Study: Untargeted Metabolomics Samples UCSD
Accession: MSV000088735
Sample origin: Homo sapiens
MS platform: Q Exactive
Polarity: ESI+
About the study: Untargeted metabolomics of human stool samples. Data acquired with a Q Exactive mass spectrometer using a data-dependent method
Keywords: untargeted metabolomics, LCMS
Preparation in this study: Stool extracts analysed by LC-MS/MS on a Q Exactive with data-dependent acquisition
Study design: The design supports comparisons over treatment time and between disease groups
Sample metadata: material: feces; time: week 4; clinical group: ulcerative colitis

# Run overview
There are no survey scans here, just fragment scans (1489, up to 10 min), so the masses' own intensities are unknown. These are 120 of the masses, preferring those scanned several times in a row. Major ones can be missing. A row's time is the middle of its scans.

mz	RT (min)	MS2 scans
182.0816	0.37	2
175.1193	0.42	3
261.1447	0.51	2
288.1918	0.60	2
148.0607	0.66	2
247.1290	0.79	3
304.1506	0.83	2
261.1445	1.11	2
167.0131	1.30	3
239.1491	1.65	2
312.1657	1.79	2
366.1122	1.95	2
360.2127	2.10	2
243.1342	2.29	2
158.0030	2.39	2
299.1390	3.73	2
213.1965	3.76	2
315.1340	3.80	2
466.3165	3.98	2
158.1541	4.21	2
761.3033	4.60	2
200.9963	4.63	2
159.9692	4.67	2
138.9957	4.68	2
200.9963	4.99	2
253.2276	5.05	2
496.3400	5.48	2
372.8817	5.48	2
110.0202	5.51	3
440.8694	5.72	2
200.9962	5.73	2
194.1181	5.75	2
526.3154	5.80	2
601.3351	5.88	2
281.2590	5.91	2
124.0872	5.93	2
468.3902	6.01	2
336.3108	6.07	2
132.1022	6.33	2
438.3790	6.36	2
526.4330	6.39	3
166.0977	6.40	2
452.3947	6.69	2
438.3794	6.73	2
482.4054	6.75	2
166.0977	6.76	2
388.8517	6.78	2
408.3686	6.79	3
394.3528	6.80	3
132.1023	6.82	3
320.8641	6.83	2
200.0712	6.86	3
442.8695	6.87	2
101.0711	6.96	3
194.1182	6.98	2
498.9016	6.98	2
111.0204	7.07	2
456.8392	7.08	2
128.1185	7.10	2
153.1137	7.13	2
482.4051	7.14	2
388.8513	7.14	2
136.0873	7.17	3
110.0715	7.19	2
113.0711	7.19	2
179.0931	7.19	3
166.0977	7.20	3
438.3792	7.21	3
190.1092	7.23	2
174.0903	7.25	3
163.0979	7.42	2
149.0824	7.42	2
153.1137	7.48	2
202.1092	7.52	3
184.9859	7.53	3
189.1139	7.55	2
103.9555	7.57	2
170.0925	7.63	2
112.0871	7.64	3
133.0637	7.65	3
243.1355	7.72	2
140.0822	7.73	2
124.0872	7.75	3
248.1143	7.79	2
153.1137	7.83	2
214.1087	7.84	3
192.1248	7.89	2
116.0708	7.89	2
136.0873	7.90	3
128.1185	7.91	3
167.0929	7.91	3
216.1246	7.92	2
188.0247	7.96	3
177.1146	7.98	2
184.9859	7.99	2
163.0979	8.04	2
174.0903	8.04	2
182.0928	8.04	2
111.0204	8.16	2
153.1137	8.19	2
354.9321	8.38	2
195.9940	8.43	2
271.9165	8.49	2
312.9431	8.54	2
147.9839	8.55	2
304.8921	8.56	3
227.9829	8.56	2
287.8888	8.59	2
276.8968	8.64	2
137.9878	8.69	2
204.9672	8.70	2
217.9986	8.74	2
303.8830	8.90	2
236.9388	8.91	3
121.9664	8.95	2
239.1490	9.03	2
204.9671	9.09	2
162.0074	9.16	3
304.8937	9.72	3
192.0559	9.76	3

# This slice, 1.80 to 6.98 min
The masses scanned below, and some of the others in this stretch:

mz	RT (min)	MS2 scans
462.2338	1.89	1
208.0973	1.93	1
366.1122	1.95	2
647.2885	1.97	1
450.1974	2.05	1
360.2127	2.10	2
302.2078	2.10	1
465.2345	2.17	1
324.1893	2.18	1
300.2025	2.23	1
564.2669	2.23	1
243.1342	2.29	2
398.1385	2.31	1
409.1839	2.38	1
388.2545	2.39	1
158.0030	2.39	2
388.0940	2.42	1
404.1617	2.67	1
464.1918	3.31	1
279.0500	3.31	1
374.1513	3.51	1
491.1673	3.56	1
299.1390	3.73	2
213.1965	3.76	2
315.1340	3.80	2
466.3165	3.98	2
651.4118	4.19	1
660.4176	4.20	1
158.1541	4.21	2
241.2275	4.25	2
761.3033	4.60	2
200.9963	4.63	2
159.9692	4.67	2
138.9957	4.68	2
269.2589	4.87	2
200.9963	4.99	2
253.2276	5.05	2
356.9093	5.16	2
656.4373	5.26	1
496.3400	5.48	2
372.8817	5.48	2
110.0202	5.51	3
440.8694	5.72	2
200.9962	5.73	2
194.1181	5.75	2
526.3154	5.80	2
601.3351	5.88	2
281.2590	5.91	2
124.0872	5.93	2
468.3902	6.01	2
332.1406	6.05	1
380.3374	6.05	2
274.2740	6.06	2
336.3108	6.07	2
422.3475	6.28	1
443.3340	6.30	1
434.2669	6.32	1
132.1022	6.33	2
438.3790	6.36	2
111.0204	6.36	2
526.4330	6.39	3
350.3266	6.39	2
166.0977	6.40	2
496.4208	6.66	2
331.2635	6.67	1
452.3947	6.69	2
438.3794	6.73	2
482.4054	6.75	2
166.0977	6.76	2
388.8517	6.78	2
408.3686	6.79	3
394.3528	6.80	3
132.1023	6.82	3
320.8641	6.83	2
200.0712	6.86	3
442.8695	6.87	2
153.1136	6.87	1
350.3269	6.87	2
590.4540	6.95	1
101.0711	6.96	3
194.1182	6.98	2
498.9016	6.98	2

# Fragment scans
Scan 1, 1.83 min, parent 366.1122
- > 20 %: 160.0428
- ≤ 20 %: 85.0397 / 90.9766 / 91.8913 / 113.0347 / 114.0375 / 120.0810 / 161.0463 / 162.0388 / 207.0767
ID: C16H20N3O5S+; most likely C16H19N3O5S as [M+H]+. No structure assigned. (p = 0.99). Likely class: Peptidomimetics.
Possible structures for C16H19N3O5S [M+H]+ (probability):
amoxicillin diketopiperazine, CC1(C)SC(C2NC(=O)C(c3ccc(O)cc3)NC2=O)NC1C(=O)O 0.18
not listed 0.82
Assigned peaks:
113.0347: C4H5N2O2+
114.0375: C5H8NS+
160.0428: C6H10NO2S+
207.0767: C10H11N2O3+ (loss of C6H9NO2S)

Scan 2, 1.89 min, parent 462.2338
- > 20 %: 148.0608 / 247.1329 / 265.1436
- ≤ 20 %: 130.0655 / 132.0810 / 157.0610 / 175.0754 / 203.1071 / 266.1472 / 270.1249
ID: Tentative composition C21H36NO10+. (p = 0.69).
Assigned peaks:
175.0754: C11H11O2+
203.1071: C13H15O2+
247.1329: C15H19O3+
265.1436: C15H21O4+ (loss of C6H15NO6)

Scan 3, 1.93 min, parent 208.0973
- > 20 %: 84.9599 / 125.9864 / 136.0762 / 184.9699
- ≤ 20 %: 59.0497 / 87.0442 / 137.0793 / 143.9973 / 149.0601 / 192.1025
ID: Tentative composition C11H14NO3+. This scan alone may not settle the call. Much of the strong signal is not assigned to this ion.

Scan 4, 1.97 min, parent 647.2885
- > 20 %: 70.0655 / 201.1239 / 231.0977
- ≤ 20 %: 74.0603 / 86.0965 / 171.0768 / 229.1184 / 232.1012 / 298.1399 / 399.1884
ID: C26H43N6O13+; most likely C26H42N6O13 as [M+H]+. No structure assigned. (p = 0.98). Likely class: Polypeptides.
Possible structures for C26H42N6O13 [M+H]+ (probability):
CC(C)CC(NC(=O)C(N)CC(=O)O)C(=O)NC(CO)C(=O)NC(C(=O)N1CCCC1C(=O)NC(CC(=O)O)C(=O)O)C(C)O (in silico) 0.12
not listed 0.88
Assigned peaks:
70.0655: C4H8N+
74.0603: C3H8NO+
86.0965: C5H12N+
171.0768: C7H11N2O3+
201.1239: C9H17N2O3+
229.1184: C10H17N2O4+
231.0977: C9H15N2O5+
298.1399: C13H20N3O5+
399.1884: C17H27N4O7+

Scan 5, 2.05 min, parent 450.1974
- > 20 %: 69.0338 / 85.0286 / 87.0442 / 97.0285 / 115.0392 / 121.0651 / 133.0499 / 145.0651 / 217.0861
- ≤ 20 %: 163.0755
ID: [M+NH4]+ of C19H28O11: osmanthuside H, OCC1(O)COC(OCC2OC(OCCc3ccc(O)cc3)C(O)C(O)C2O)C1O, or an isomer much like it. (p = 0.92). Likely class: Phenols.
Assigned peaks:
69.0338: C4H5O+
85.0286: C4H5O2+
87.0442: C4H7O2+
97.0285: C5H5O2+
115.0392: C5H7O3+
121.0651: C8H9O+
133.0499: C5H9O4+
145.0651: C10H9O+
163.0755: C10H11O2+
217.0861: C13H13O3+

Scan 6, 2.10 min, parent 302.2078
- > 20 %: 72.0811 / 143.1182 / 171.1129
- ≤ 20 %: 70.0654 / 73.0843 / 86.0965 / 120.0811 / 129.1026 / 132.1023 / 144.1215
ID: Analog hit: H-Leu-Ile-OH | CCC(C)C(NC(=O)C(N)CC(C)C)C(=O)O | [M+H]+ | delta +57.0215 | +C2H3NO. Formula C14H27N3O4, [M+H]+. The link is tentative.
Assigned peaks:
70.0654: C4H8N+
72.0811: C4H10N+
86.0965: C5H12N+
120.0811: C8H10N+
129.1026: C6H13N2O+ (loss of C8H15NO3)
132.1023: C6H14NO2+ (loss of C8H14N2O2)
143.1182: C7H15N2O+ (loss of C7H13NO3)

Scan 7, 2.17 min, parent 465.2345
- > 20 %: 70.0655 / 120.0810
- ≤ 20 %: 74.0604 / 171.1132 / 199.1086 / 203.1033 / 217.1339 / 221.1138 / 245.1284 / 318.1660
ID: C22H33N4O7+; most likely C22H32N4O7 as [M+H]+. No structure assigned. (p = 0.95). Likely class: Polypeptides.
Possible structures for C22H32N4O7 [M+H]+ (probability):
CC(O)C(NC(=O)C(NC(=O)C1CCCN1C(=O)C(N)Cc1ccccc1)C(C)O)C(=O)O (in silico) 0.20
not listed 0.80
Assigned peaks:
70.0655: C4H8N+
74.0604: C3H8NO+
120.0810: C8H10N+
171.1132: C8H15N2O2+
199.1086: C9H15N2O3+
203.1033: C8H15N2O4+
217.1339: C13H17N2O+
221.1138: C8H17N2O5+
245.1284: C14H17N2O2+
318.1660: C13H24N3O6+ (loss of C9H9NO)

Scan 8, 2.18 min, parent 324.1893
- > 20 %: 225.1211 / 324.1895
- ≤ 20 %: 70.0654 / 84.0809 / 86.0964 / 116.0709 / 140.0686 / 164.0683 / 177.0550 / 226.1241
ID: Comes out with scan 6, and the two masses fit one molecule, C14H27N3O4, as [M+H]+ there and [M+Na]+ here. So this ion is probably C14H27N3NaO4+.
Possible structures for C14H27N3O4 [M+Na]+ (probability):
Leu-Ala-Val, CC(C)CC(N)C(=O)NC(C)C(=O)NC(C(=O)O)C(C)C 0.08
Ile-Ala-Val, CCC(C)C(N)C(=O)NC(C)C(=O)NC(C(=O)O)C(C)C 0.07
Ala-Leu-Val, CC(C)CC(NC(=O)C(C)N)C(=O)NC(C(=O)O)C(C)C 0.06
Ala-Ile-Val, CCC(C)C(NC(=O)C(C)N)C(=O)NC(C(=O)O)C(C)C 0.05
not listed 0.74
Assigned peaks:
70.0654: C4H8N+
84.0809: C5H10N+
86.0964: C5H12N+
116.0709: C5H10NO2+
140.0686: C5H11NNaO2+ (loss of C9H16N2O2)
164.0683: C7H11NNaO2+ (loss of C7H16N2O2)
177.0550: C10H9O3+
225.1211: C9H18N2NaO3+ (loss of C5H9NO)
324.1895: C14H27N3NaO4+ (precursor)

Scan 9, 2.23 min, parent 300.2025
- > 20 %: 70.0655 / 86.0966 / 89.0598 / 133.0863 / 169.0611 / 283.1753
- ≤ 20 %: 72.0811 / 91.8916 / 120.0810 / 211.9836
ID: Ion formula C12H30NO7+; adduct and structure open. (p = 1.00). Likely class: Organooxygen compounds.
Assigned peaks:
89.0598: C4H9O2+
133.0863: C6H13O3+
283.1753: C12H27O7+ (loss of NH3)

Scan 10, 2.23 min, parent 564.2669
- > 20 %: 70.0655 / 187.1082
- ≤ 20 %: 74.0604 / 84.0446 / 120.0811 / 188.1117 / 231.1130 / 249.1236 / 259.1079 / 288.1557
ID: Ion formula C26H38N5O9+; adduct and structure open. (p = 1.00). Likely class: Polypeptides.
Assigned peaks:
70.0655: C4H8N+
74.0604: C3H8NO+
120.0811: C8H10N+
187.1082: C8H15N2O3+
231.1130: C13H15N2O2+
249.1236: C13H17N2O3+
259.1079: C14H15N2O3+
288.1557: C12H22N3O5+

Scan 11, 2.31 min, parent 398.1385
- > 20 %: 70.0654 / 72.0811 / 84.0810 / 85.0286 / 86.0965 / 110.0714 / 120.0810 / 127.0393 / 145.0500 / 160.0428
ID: Tentative composition C17H24N3O6S+. (p = 0.54).
Assigned peaks:
70.0654: C4H8N+
72.0811: C4H10N+
84.0810: C5H10N+
85.0286: C4H5O2+
86.0965: C5H12N+
110.0714: C5H8N3+
120.0810: C8H10N+
127.0393: C6H7O3+
145.0500: C6H9O4+
160.0428: C6H10NO2S+

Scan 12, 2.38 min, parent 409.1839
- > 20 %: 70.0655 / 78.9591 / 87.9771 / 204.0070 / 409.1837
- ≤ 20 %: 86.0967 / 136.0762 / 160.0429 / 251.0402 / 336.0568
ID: Fragments with one fitting formula: 136.0762 C8H10NO+, 86.0967 C5H12N+, 70.0655 C4H8N+. Commonly read as 86.0967 (leucine or isoleucine immonium), 70.0655 (proline immonium), though other structures fit. Formula: undetermined. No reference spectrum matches.

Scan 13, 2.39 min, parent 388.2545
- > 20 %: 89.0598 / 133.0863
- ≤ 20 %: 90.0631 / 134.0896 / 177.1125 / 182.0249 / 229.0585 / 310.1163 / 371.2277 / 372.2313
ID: Likely Octaethylene glycol, OCCOCCOCCOCCOCCOCCOCCOCCO (C16H34O9, [M+NH4]+). (p = 0.88).
Possible structures for C16H34O9 [M+NH4]+ (probability):
Octaethylene glycol, OCCOCCOCCOCCOCCOCCOCCOCCO 0.88
not listed 0.12
Assigned peaks:
89.0598: C4H9O2+
133.0863: C6H13O3+
177.1125: C8H17O4+
371.2277: C16H35O9+ (loss of NH3)

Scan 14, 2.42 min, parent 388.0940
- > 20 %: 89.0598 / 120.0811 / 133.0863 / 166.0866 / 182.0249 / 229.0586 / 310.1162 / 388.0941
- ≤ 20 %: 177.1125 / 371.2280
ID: C16H19N3NaO5S+; most likely C16H19N3O5S as [M+Na]+. No structure assigned. (p = 0.90).
Possible structures for C16H19N3O5S [M+Na]+ (probability):
amoxicillin diketopiperazine, CC1(C)SC(C2NC(=O)C(c3ccc(O)cc3)NC2=O)NC1C(=O)O 0.06
Amoxicillin, CC1(C)SC2C(NC(=O)C(N)c3ccc(O)cc3)C(=O)N2C1C(=O)O 0.04
not listed 0.90
Assigned peaks:
89.0598: C4H9O2+
120.0811: C8H10N+
133.0863: C6H13O3+
166.0866: C9H12NO2+
229.0586: C10H10N2NaO3+ (loss of C6H9NO2S)
310.1162: C15H17N3NaO3+ (loss of CH2O2S)
388.0941: C16H19N3NaO5S+ (precursor)

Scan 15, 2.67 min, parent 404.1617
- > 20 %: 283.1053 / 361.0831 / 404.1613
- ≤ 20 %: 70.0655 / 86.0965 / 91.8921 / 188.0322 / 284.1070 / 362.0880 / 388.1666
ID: Fragments with one fitting formula: 86.0965 C5H12N+, 70.0655 C4H8N+. Commonly read as 86.0965 (leucine or isoleucine immonium), though other structures fit. Formula: undetermined. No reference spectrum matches.

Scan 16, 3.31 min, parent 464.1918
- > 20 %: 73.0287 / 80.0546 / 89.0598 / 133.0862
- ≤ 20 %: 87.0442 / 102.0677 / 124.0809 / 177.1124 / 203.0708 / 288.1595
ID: Ion formula C23H30NO9+; adduct and structure open. This scan alone may not settle the call. (p = 0.97).
Assigned peaks:
73.0287: C3H5O2+
87.0442: C4H7O2+
89.0598: C4H9O2+
133.0862: C6H13O3+
177.1124: C8H17O4+
203.0708: C12H11O3+
288.1595: C17H22NO3+ (loss of C6H8O6)

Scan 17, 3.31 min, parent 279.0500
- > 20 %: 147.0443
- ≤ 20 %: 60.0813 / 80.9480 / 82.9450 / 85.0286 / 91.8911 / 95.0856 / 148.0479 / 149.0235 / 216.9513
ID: Tentative composition C13H11O7+. (p = 0.85).
Possible structures for C13H12O8 [M+H-H2O]+ (probability):
Coutaric acid, O=C(C=Cc1ccc(O)cc1)OC(C(=O)O)C(O)C(=O)O 0.22
not listed 0.78
Assigned peaks:
85.0286: C4H5O2+ (loss of C9H6O5)
147.0443: C9H7O2+ (loss of C4H4O5)
149.0235: C8H5O3+ (loss of C5H6O4)

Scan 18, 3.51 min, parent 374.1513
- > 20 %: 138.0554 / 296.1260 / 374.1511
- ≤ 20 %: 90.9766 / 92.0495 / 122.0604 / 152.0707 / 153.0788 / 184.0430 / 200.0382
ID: C19H21FN3O4+; most likely C19H20FN3O4 as [M+H]+. No structure assigned. (p = 0.87). Likely class: Quinolines and derivatives. This scan alone may not settle the call.
Possible structures for C19H20FN3O4 [M+H]+ (probability):
N-acetylciprofloxacin, CC(=O)N1CCN(c2cc3c(cc2F)c(=O)c(C(=O)O)cn3C2CC2)CC1 0.21
not listed 0.79
Assigned peaks:
92.0495: C6H6N+
122.0604: C7H8NO+
152.0707: C8H10NO2+
153.0788: C8H11NO2+•
184.0430: C11H5FN2+•
374.1511: C19H21FN3O4+ (precursor)

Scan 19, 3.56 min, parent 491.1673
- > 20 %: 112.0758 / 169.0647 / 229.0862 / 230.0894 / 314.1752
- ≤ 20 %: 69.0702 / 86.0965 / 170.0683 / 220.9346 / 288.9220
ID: Fragments with one fitting formula: 112.0758 C6H10NO+, 86.0965 C5H12N+, 69.0702 C5H9+. Commonly read as 86.0965 (leucine or isoleucine immonium), though other structures fit. Formula: undetermined. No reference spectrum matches.

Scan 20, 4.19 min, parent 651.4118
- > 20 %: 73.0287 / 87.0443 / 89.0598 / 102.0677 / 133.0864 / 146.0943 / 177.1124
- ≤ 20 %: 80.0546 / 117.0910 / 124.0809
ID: Fragments with one fitting formula: 133.0864 C6H13O3+, 117.0910 C6H13O2+, 89.0598 C4H9O2+, 87.0443 C4H7O2+, 73.0287 C3H5O2+. Commonly read as 133.0864 (polyethylene glycol unit), 89.0598 (polyethylene glycol unit), though other structures fit. Formula: undetermined. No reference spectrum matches.

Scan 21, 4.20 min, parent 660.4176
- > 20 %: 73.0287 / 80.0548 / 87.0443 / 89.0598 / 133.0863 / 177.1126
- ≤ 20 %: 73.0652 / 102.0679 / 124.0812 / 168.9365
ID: C30H62NO14+; most likely C30H58O14 as [M+NH4]+. No structure assigned. (p = 0.70).
Assigned peaks:
73.0287: C3H5O2+
73.0652: C4H9O+
87.0443: C4H7O2+
89.0598: C4H9O2+
133.0863: C6H13O3+
177.1126: C8H17O4+

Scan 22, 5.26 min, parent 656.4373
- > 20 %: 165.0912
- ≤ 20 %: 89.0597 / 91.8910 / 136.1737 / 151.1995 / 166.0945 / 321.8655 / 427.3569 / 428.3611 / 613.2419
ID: Tentative composition C35H62NO10+. (p = 0.70).
Assigned peaks:
165.0912: C10H13O2+
427.3569: C29H47O2+

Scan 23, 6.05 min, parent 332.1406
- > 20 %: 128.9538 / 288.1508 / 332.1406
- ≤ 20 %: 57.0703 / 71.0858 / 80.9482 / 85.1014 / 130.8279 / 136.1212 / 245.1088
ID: C17H19FN3O3+; most likely C17H18FN3O3 as [M+H]+. No structure assigned.

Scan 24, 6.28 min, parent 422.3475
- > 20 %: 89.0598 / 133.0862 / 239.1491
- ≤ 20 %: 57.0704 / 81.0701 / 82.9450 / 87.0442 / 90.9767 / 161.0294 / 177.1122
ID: Ranked ion formulas (unconfirmed): C22H48NO6+ 0.58. The first would be C22H44O6 as [M+NH4]+. Under C22H48NO6+: assigned product ions: 239.1491 C10H23O6+, 87.0442 C4H7O2+, 81.0701 C6H9+, 57.0704 C4H9+. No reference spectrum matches.

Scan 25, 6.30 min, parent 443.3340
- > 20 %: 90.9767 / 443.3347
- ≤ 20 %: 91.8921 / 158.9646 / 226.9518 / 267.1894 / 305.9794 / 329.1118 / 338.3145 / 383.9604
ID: Tentative composition C23H48NaO6+. This ion alone may not settle the call. Much of the strong signal is not assigned to this ion.

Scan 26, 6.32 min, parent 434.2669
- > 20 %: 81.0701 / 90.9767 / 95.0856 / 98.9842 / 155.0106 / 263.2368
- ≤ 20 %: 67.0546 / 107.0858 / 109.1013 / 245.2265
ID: Fragments with one fitting formula: 109.1013 C8H13+, 107.0858 C8H11+, 95.0856 C7H11+, 81.0701 C6H9+, 67.0546 C5H7+. Formula: undetermined. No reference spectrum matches.

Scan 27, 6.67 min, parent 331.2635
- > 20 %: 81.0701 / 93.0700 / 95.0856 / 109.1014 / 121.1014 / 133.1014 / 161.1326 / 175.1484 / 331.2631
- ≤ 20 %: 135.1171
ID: A weak lead: FA 22:4;O, C22H36O3, [M+H-H2O]+. (p = 0.82).
Assigned peaks:
81.0701: C6H9+
93.0700: C7H9+
95.0856: C7H11+
109.1014: C8H13+
121.1014: C9H13+
133.1014: C10H13+ (loss of C12H22O2)
135.1171: C10H15+ (loss of C12H20O2)
161.1326: C12H17+ (loss of C10H18O2)
175.1484: C13H19+ (loss of C9H16O2)
331.2631: C22H35O2+ (precursor)

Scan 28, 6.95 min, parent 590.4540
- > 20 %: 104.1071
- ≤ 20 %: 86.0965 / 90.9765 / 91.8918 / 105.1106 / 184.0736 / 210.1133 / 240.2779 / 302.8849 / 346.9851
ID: Fragments with one fitting formula: 104.1071 C5H14NO+, 86.0965 C5H12N+. Commonly read as 104.1071 (choline), though other structures fit. Ranked ion formulas (unconfirmed): C32H65NO6P+ 0.49. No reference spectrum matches.

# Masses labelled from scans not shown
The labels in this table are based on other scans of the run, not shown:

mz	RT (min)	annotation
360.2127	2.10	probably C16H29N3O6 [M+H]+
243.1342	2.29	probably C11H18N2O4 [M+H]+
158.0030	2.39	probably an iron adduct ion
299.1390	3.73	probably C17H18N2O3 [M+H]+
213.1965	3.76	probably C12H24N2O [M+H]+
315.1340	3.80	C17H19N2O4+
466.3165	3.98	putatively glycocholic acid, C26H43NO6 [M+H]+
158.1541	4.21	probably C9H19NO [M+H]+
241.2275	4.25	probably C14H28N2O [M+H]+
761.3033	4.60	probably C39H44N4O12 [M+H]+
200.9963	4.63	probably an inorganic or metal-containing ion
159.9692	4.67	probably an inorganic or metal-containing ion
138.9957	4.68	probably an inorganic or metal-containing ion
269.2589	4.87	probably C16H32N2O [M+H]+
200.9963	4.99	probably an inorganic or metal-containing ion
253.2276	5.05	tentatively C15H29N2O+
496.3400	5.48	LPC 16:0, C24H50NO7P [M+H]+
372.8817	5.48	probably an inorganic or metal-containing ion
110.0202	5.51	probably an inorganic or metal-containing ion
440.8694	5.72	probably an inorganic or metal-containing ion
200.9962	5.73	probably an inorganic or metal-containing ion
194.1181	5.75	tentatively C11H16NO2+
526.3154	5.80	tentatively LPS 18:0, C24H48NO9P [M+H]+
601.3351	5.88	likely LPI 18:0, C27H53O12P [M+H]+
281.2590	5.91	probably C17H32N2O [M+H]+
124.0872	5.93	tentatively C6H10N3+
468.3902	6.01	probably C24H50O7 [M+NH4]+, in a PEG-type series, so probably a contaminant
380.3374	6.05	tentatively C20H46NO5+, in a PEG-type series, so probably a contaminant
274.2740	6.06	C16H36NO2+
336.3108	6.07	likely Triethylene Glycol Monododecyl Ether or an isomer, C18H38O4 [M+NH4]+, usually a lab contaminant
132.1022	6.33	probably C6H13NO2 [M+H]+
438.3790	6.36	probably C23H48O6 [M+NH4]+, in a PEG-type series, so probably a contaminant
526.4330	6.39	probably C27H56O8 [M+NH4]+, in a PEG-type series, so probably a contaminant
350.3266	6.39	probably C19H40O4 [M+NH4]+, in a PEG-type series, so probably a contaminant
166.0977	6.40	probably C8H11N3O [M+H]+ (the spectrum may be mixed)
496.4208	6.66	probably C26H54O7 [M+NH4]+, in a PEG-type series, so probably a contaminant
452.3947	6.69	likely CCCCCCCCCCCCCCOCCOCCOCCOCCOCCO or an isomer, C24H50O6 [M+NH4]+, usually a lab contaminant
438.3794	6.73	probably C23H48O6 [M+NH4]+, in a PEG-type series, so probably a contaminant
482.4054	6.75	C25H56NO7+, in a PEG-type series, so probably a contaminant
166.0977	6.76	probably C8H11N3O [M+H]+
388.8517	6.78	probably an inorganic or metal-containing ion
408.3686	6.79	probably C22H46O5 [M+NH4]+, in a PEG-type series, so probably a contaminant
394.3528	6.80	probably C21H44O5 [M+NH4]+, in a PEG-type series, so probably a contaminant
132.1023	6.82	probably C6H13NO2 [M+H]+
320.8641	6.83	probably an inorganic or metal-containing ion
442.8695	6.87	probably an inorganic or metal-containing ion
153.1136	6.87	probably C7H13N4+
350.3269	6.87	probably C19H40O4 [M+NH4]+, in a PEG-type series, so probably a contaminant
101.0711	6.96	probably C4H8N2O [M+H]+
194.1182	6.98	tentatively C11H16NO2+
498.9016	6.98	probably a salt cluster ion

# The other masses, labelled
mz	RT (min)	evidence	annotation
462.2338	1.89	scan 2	tentatively C21H36NO10+
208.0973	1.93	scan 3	tentatively C11H14NO3+ (the spectrum may be mixed)
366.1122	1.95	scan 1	probably C16H19N3O5S [M+H]+
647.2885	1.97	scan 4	probably C26H42N6O13 [M+H]+
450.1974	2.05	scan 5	osmanthuside H or an isomer, C19H28O11 [M+NH4]+
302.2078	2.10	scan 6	probably C14H27N3O4 [M+H]+
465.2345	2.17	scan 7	probably C22H32N4O7 [M+H]+
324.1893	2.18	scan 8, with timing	probably [M+Na]+ of the molecule that gives 302.2078 (C14H27N3O4)
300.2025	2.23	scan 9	C12H30NO7+
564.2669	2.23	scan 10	C26H38N5O9+
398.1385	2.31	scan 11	tentatively C17H24N3O6S+
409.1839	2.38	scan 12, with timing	probably [M+K]+ of the molecule that gives 388.2545 (likely Octaethylene glycol), usually a lab contaminant
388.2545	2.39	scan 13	likely Octaethylene glycol, C16H34O9 [M+NH4]+, usually a lab contaminant
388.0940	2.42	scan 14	probably C16H19N3O5S [M+Na]+
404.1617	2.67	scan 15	unlabelled
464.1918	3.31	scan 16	probably C23H30NO9+
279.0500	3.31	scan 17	tentatively C13H11O7+
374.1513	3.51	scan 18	probably C19H20FN3O4 [M+H]+
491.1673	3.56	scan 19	unlabelled
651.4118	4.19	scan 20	unlabelled
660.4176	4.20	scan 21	probably C30H58O14 [M+NH4]+
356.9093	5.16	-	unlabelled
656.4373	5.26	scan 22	tentatively C35H62NO10+
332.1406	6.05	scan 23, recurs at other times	probably C17H18FN3O3 [M+H]+ (perhaps background, or a peak's tail)
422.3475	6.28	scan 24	unlabelled
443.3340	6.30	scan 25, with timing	probably [M+Na]+ of the molecule that gives 438.3790 (C23H48O6), in a PEG-type series, so probably a contaminant
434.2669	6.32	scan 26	unlabelled
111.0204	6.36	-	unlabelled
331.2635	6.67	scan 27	tentatively FA 22:4;O, C22H36O3 [M+H-H2O]+
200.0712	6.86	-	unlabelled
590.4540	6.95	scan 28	unlabelled

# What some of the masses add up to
- At 2.10 min, 2 masses probably come from one molecule, C14H27N3O4: 302.2078 [M+H]+ and 324.1893 [M+Na]+.
- At 2.39 min, 2 masses probably come from one molecule, likely Octaethylene glycol (C16H34O9), usually a lab contaminant: 388.2545 [M+NH4]+ and 409.1839 [M+K]+.
- At 6.36 min, 2 masses probably come from one molecule, C23H48O6, in a PEG-type series, so probably a contaminant: 438.3790 [M+NH4]+ and 443.3340 [M+Na]+.